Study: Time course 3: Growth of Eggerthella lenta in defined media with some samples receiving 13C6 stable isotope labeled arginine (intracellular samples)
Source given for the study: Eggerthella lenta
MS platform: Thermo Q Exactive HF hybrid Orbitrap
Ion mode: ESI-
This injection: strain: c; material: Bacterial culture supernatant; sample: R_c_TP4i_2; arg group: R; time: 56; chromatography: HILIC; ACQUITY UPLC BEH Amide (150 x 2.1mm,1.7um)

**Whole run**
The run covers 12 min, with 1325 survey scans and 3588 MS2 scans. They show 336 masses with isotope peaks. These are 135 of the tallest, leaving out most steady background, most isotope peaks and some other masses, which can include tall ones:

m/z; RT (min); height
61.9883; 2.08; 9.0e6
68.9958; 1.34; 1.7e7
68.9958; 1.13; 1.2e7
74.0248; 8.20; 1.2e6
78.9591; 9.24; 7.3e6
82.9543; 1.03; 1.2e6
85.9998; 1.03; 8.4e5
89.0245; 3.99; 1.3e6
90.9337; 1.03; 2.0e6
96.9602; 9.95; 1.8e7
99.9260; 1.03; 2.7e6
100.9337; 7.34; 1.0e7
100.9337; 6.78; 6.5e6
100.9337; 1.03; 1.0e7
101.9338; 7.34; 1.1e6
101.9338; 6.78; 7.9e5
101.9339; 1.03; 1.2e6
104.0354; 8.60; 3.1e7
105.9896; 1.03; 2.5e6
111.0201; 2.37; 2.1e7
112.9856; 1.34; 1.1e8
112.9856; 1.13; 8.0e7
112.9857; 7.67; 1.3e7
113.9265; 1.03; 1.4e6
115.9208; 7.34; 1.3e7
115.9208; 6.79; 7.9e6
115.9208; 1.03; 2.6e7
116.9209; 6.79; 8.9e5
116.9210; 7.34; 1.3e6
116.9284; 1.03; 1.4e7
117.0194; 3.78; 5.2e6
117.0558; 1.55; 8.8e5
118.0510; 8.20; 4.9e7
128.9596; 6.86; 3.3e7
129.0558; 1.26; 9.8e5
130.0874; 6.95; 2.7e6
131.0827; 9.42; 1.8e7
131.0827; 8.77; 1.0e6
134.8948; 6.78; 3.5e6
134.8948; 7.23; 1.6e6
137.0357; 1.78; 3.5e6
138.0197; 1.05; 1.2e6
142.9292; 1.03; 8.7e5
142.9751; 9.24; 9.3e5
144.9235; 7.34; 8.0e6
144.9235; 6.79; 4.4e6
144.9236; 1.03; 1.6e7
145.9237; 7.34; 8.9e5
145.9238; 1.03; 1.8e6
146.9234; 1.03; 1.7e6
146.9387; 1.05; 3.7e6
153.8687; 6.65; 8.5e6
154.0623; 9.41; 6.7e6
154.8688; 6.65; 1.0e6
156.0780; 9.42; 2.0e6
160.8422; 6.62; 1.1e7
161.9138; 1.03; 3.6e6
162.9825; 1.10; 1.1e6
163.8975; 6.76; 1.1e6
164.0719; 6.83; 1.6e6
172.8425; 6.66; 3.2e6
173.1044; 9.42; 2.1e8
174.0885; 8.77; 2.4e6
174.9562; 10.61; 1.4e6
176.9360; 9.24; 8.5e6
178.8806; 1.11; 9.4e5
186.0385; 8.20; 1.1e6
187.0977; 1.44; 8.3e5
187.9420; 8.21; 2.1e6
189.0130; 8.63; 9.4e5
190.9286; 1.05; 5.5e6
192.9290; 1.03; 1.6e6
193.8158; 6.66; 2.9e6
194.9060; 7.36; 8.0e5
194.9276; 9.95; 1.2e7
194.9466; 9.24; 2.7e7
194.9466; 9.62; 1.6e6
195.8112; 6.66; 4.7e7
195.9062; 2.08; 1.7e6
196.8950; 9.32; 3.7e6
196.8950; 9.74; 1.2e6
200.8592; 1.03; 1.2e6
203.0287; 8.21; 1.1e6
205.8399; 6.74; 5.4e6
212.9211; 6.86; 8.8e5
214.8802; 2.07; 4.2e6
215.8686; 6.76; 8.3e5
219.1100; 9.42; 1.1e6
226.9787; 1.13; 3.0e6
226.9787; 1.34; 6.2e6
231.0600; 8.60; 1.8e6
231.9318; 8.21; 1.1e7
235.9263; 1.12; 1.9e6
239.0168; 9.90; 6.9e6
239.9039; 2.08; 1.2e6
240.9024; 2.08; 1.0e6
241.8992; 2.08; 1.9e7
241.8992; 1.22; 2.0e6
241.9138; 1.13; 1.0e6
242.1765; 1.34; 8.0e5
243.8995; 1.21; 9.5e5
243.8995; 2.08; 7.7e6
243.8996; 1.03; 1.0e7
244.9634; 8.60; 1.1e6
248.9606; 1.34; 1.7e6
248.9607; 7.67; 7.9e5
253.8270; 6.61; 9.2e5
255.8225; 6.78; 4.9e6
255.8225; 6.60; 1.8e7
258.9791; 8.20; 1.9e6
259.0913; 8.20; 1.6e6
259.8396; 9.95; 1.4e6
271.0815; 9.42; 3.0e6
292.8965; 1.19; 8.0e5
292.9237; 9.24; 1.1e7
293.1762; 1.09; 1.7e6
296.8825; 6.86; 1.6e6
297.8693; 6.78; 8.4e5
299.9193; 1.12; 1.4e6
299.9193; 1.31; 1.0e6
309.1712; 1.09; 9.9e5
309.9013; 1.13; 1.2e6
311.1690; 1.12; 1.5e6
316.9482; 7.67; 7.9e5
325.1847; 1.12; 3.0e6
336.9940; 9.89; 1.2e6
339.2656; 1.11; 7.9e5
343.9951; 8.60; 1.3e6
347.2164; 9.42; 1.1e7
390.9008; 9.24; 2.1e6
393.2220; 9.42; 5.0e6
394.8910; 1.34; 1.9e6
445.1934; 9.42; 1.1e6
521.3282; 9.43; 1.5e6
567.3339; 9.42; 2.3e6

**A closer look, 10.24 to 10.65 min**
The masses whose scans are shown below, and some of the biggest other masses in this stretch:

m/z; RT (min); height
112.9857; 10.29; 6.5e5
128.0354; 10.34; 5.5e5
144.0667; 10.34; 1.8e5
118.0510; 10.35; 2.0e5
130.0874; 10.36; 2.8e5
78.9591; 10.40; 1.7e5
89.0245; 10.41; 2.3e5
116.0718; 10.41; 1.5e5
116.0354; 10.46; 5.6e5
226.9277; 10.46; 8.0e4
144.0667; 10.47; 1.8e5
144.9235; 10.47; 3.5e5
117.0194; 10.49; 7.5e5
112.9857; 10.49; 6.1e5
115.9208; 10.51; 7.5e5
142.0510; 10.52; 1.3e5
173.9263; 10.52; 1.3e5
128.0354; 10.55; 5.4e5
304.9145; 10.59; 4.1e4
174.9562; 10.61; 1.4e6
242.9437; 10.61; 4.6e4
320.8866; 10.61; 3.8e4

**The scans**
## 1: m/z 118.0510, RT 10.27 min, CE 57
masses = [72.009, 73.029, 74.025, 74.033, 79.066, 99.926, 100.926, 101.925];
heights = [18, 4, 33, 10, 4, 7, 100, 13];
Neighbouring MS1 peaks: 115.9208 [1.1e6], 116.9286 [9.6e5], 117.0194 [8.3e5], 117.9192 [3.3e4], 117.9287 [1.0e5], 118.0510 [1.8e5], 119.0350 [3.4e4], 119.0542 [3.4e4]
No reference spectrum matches. No formula scored well. The spectrum may be mixed.

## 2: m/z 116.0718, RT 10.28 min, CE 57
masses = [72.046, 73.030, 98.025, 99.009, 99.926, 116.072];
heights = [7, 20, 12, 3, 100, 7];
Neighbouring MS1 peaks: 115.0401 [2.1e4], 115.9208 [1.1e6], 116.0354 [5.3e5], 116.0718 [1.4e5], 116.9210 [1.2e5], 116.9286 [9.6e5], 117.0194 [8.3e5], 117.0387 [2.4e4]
Ion C5H10NO2-, likely [M-H]- of C5H11NO2; structure open. Much of the strong signal is not assigned to this ion. The spectrum may be mixed.

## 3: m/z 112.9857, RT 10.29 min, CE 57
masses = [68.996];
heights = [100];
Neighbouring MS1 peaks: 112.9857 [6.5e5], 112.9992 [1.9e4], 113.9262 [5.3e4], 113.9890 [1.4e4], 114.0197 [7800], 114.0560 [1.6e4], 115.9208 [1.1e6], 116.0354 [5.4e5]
Likely Trifluoroacetic acid, O=C(O)C(F)(F)F (C2HF3O2, [M-H]-). This scan alone may not settle the call.
Structure candidates for C2HF3O2 [M-H]-, most likely first:
  Trifluoroacetic acid, O=C(O)C(F)(F)F (77%)
  something else (23%)
Assigned peaks:
  68.996 CF3-

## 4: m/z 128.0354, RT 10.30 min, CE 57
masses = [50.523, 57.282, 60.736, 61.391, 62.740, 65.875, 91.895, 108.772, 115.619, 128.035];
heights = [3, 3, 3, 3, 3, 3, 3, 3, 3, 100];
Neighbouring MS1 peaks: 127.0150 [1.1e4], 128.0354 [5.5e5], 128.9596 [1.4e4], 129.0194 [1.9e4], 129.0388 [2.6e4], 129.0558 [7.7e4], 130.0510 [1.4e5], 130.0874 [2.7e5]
Ion formula C5H6NO3-; adduct and structure open. This scan alone may not settle the call.

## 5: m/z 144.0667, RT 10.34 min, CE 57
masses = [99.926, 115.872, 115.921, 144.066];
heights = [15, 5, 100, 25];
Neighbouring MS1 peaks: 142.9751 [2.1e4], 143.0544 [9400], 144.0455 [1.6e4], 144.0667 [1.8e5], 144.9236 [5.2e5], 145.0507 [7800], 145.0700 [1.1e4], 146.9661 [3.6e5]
Ion formula C6H10NO3-; adduct and structure open. Much of the strong signal is not assigned to this ion.

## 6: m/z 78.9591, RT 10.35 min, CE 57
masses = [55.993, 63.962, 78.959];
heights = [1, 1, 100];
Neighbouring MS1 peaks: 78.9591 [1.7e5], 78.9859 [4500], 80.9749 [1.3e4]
Likely inorganic or metal-containing ion. This scan alone may not settle the call.

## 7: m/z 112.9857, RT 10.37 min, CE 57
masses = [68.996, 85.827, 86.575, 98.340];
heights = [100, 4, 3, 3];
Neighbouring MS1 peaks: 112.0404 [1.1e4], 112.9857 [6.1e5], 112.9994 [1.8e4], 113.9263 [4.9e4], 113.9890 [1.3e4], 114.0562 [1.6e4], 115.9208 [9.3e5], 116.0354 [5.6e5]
Likely Trifluoroacetic acid, O=C(O)C(F)(F)F (C2HF3O2, [M-H]-). This scan alone may not settle the call.
Structure candidates for C2HF3O2 [M-H]-, most likely first:
  Trifluoroacetic acid, O=C(O)C(F)(F)F (77%)
  something else (23%)
Assigned peaks:
  68.996 CF3-

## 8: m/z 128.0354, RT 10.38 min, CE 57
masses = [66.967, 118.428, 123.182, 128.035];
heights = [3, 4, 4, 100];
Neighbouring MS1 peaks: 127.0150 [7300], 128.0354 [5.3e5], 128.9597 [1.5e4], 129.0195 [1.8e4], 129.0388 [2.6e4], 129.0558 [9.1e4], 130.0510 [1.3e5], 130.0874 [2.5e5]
Ion formula C5H6NO3-; adduct and structure open. This scan alone may not settle the call.

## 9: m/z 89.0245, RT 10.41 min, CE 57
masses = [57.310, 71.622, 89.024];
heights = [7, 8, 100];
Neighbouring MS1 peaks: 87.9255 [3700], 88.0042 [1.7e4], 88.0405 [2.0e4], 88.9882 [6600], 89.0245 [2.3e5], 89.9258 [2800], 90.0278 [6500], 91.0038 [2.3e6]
Best ion formula, uncertain: C3H5O3-. This scan alone may not settle the call.

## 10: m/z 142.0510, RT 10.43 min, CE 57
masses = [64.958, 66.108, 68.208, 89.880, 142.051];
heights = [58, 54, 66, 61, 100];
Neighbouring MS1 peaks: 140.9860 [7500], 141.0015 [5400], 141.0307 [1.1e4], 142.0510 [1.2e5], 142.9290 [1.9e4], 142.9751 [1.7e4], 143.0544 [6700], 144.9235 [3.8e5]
Best ion formula, uncertain: C6H8NO3-. This scan alone may not settle the call. Much of the strong signal is not assigned to this ion.

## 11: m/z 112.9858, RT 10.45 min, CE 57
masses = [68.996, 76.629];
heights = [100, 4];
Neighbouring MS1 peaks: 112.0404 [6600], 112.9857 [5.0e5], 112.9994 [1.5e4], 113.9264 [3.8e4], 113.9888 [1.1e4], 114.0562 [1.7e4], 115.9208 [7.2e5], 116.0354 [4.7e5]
Likely Trifluoroacetic acid, O=C(O)C(F)(F)F (C2HF3O2, [M-H]-). This scan alone may not settle the call.
Structure candidates for C2HF3O2 [M-H]-, most likely first:
  Trifluoroacetic acid, O=C(O)C(F)(F)F (76%)
  something else (24%)
Assigned peaks:
  68.996 CF3-

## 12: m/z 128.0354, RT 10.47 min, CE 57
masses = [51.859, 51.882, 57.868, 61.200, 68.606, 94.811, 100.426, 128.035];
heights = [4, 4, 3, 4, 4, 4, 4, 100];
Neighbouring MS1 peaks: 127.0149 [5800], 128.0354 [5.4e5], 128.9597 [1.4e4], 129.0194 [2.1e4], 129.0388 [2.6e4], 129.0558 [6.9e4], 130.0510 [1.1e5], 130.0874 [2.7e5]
Ion formula C5H6NO3-; adduct and structure open. This scan alone may not settle the call.

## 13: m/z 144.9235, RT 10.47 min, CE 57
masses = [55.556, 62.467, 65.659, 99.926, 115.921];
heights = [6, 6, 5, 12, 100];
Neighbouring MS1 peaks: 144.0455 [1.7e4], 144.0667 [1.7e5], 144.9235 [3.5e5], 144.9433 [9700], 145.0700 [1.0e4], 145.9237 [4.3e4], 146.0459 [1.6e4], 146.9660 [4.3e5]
Likely inorganic or metal-containing ion.

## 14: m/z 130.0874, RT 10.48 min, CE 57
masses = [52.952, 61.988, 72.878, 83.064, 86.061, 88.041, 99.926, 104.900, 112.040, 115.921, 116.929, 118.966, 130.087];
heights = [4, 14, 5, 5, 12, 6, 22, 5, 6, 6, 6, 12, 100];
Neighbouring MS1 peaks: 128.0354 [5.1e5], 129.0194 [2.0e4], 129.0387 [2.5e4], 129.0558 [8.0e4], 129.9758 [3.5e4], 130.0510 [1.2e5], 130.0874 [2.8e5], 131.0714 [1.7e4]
Ion formula C6H12NO2-; adduct and structure open.

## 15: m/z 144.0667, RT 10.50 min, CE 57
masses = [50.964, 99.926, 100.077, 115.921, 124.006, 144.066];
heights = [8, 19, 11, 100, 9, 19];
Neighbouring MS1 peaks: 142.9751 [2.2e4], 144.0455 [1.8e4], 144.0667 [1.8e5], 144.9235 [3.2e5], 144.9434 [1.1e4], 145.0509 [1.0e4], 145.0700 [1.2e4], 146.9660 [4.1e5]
Best ion formula, uncertain: C6H10NO3-. This scan alone may not settle the call. Much of the strong signal is not assigned to this ion.

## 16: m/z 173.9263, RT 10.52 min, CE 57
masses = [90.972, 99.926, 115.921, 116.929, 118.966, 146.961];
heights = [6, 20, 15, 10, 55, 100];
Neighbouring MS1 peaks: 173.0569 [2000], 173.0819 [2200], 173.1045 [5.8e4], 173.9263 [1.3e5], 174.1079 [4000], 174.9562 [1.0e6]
Likely inorganic or metal-containing ion.

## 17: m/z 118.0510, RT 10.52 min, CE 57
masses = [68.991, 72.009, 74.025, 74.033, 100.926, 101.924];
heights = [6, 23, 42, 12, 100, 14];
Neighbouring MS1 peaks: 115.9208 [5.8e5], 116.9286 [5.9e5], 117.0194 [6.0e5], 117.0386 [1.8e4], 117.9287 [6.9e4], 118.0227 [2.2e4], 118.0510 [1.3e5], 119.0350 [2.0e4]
Ion formula C4H8NO3-; adduct and structure open.

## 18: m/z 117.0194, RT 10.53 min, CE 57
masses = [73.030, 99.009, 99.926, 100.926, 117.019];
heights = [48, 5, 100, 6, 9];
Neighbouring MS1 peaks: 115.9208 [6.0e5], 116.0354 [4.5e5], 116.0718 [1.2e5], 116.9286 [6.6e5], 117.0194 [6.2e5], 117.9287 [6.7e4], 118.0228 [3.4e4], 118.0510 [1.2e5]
Likely Succinic acid, O=C(O)CCC(=O)O (C4H6O4, [M-H]-). The spectrum may be mixed.

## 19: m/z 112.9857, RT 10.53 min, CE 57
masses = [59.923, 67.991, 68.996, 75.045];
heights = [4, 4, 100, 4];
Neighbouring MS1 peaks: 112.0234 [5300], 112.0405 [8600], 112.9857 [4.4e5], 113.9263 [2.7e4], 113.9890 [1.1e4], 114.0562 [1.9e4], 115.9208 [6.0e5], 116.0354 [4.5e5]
[M-H]- of C2HF3O2; best candidate, uncertain: Trifluoroacetic acid, O=C(O)C(F)(F)F.
Structure candidates for C2HF3O2 [M-H]-, most likely first:
  Trifluoroacetic acid, O=C(O)C(F)(F)F (60%)
  2,2-difluoro-2-hydroxyacetyl fluoride, O=C(F)C(O)(F)F (7%)
  3,3,4-trifluorodioxetane, FC1OOC1(F)F (5%)
  something else (28%)
Assigned peaks:
  68.996 CF3-

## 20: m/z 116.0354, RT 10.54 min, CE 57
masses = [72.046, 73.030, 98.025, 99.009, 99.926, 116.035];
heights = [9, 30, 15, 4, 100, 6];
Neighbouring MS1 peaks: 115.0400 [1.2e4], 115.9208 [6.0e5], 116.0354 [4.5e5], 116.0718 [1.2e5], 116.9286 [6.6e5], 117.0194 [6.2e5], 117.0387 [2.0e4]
Ion formula C4H6NO3-; adduct and structure open. Much of the strong signal is not assigned to this ion. The spectrum may be mixed.

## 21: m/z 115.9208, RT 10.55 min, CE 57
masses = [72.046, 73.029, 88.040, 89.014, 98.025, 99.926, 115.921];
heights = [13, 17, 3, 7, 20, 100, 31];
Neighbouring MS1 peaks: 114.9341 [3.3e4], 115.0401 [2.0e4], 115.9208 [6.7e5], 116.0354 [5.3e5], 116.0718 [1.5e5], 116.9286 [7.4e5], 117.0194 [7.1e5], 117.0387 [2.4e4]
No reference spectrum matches. No formula scored well. The spectrum may be mixed.

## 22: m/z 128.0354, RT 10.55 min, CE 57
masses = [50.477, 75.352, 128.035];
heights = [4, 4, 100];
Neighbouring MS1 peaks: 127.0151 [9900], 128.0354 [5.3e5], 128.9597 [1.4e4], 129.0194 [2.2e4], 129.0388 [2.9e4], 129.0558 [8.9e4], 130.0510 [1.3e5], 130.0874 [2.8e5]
Ion formula C5H6NO3-; adduct and structure open. This scan alone may not settle the call.

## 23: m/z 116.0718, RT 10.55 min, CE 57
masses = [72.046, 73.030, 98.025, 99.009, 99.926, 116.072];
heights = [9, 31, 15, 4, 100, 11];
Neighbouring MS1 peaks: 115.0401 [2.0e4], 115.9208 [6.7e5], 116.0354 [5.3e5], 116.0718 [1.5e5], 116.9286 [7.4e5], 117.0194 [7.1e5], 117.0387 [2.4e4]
Ion C5H10NO2-, likely [M-H]- of C5H11NO2; structure open. Much of the strong signal is not assigned to this ion. The spectrum may be mixed.

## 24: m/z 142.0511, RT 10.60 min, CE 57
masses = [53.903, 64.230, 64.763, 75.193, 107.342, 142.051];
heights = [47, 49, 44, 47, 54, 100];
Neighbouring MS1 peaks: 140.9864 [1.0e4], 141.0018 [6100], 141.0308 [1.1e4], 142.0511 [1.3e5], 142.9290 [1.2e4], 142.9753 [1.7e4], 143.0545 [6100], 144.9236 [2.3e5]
Best ion formula, uncertain: C6H8NO3-. This scan alone may not settle the call. Much of the strong signal is not assigned to this ion.

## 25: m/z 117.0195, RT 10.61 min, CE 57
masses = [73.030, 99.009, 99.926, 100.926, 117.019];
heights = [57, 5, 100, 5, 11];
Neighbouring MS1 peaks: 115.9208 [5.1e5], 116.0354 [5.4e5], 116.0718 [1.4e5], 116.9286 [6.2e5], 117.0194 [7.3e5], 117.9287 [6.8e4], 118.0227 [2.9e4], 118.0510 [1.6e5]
Likely Succinic acid, O=C(O)CCC(=O)O (C4H6O4, [M-H]-). The spectrum may be mixed.

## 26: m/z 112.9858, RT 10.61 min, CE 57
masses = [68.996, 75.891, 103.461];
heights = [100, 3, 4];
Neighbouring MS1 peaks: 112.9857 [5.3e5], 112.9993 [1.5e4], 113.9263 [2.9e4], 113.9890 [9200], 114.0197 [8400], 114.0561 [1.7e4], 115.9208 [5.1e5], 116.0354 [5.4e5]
Likely Trifluoroacetic acid, O=C(O)C(F)(F)F (C2HF3O2, [M-H]-). This scan alone may not settle the call.
Structure candidates for C2HF3O2 [M-H]-, most likely first:
  Trifluoroacetic acid, O=C(O)C(F)(F)F (76%)
  something else (24%)
Assigned peaks:
  68.996 CF3-

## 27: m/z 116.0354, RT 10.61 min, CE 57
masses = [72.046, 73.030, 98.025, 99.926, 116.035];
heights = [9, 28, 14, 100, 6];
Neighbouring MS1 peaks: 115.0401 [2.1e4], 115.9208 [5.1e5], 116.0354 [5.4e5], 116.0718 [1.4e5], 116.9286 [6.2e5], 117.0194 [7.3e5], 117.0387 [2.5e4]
Ion formula C4H6NO3-; adduct and structure open. Much of the strong signal is not assigned to this ion. The spectrum may be mixed.

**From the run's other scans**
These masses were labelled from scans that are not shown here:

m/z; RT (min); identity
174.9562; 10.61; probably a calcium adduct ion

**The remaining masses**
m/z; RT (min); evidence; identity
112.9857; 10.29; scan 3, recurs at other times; likely Trifluoroacetic acid, C2HF3O2 [M-H]-, usually a lab contaminant (perhaps background, or a peak's tail)
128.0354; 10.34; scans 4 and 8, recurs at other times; probably C5H6NO3- (perhaps background, or a peak's tail)
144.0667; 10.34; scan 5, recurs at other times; probably C6H10NO3- (the spectrum may be mixed) (perhaps background, or a peak's tail)
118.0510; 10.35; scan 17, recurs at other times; probably C4H8NO3- (perhaps background, or a peak's tail)
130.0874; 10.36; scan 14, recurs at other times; probably C6H12NO2- (perhaps background, or a peak's tail)
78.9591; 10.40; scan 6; probably an inorganic or metal-containing ion
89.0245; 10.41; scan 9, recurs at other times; tentatively C3H5O3- (perhaps background, or a peak's tail)
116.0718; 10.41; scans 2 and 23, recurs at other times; probably C5H11NO2 [M-H]- (the spectrum may be mixed) (perhaps background, or a peak's tail)
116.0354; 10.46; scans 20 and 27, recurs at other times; probably C4H6NO3- (the spectrum may be mixed) (perhaps background, or a peak's tail)
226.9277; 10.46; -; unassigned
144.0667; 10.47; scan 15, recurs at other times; tentatively C6H10NO3- (the spectrum may be mixed) (perhaps background, or a peak's tail)
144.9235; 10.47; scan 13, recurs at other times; probably an inorganic or metal-containing ion (perhaps background, or a peak's tail)
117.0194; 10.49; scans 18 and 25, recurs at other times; likely Succinic acid, C4H6O4 [M-H]- (the spectrum may be mixed) (perhaps background, or a peak's tail)
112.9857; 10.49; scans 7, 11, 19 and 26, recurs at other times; likely Trifluoroacetic acid, C2HF3O2 [M-H]-, usually a lab contaminant (perhaps background, or a peak's tail)
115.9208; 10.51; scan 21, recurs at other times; unassigned (perhaps background, or a peak's tail)
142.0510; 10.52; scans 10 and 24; tentatively C6H8NO3- (the spectrum may be mixed)
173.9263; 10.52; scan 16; probably an inorganic or metal-containing ion
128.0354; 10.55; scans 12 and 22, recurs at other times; probably C5H6NO3- (perhaps background, or a peak's tail)
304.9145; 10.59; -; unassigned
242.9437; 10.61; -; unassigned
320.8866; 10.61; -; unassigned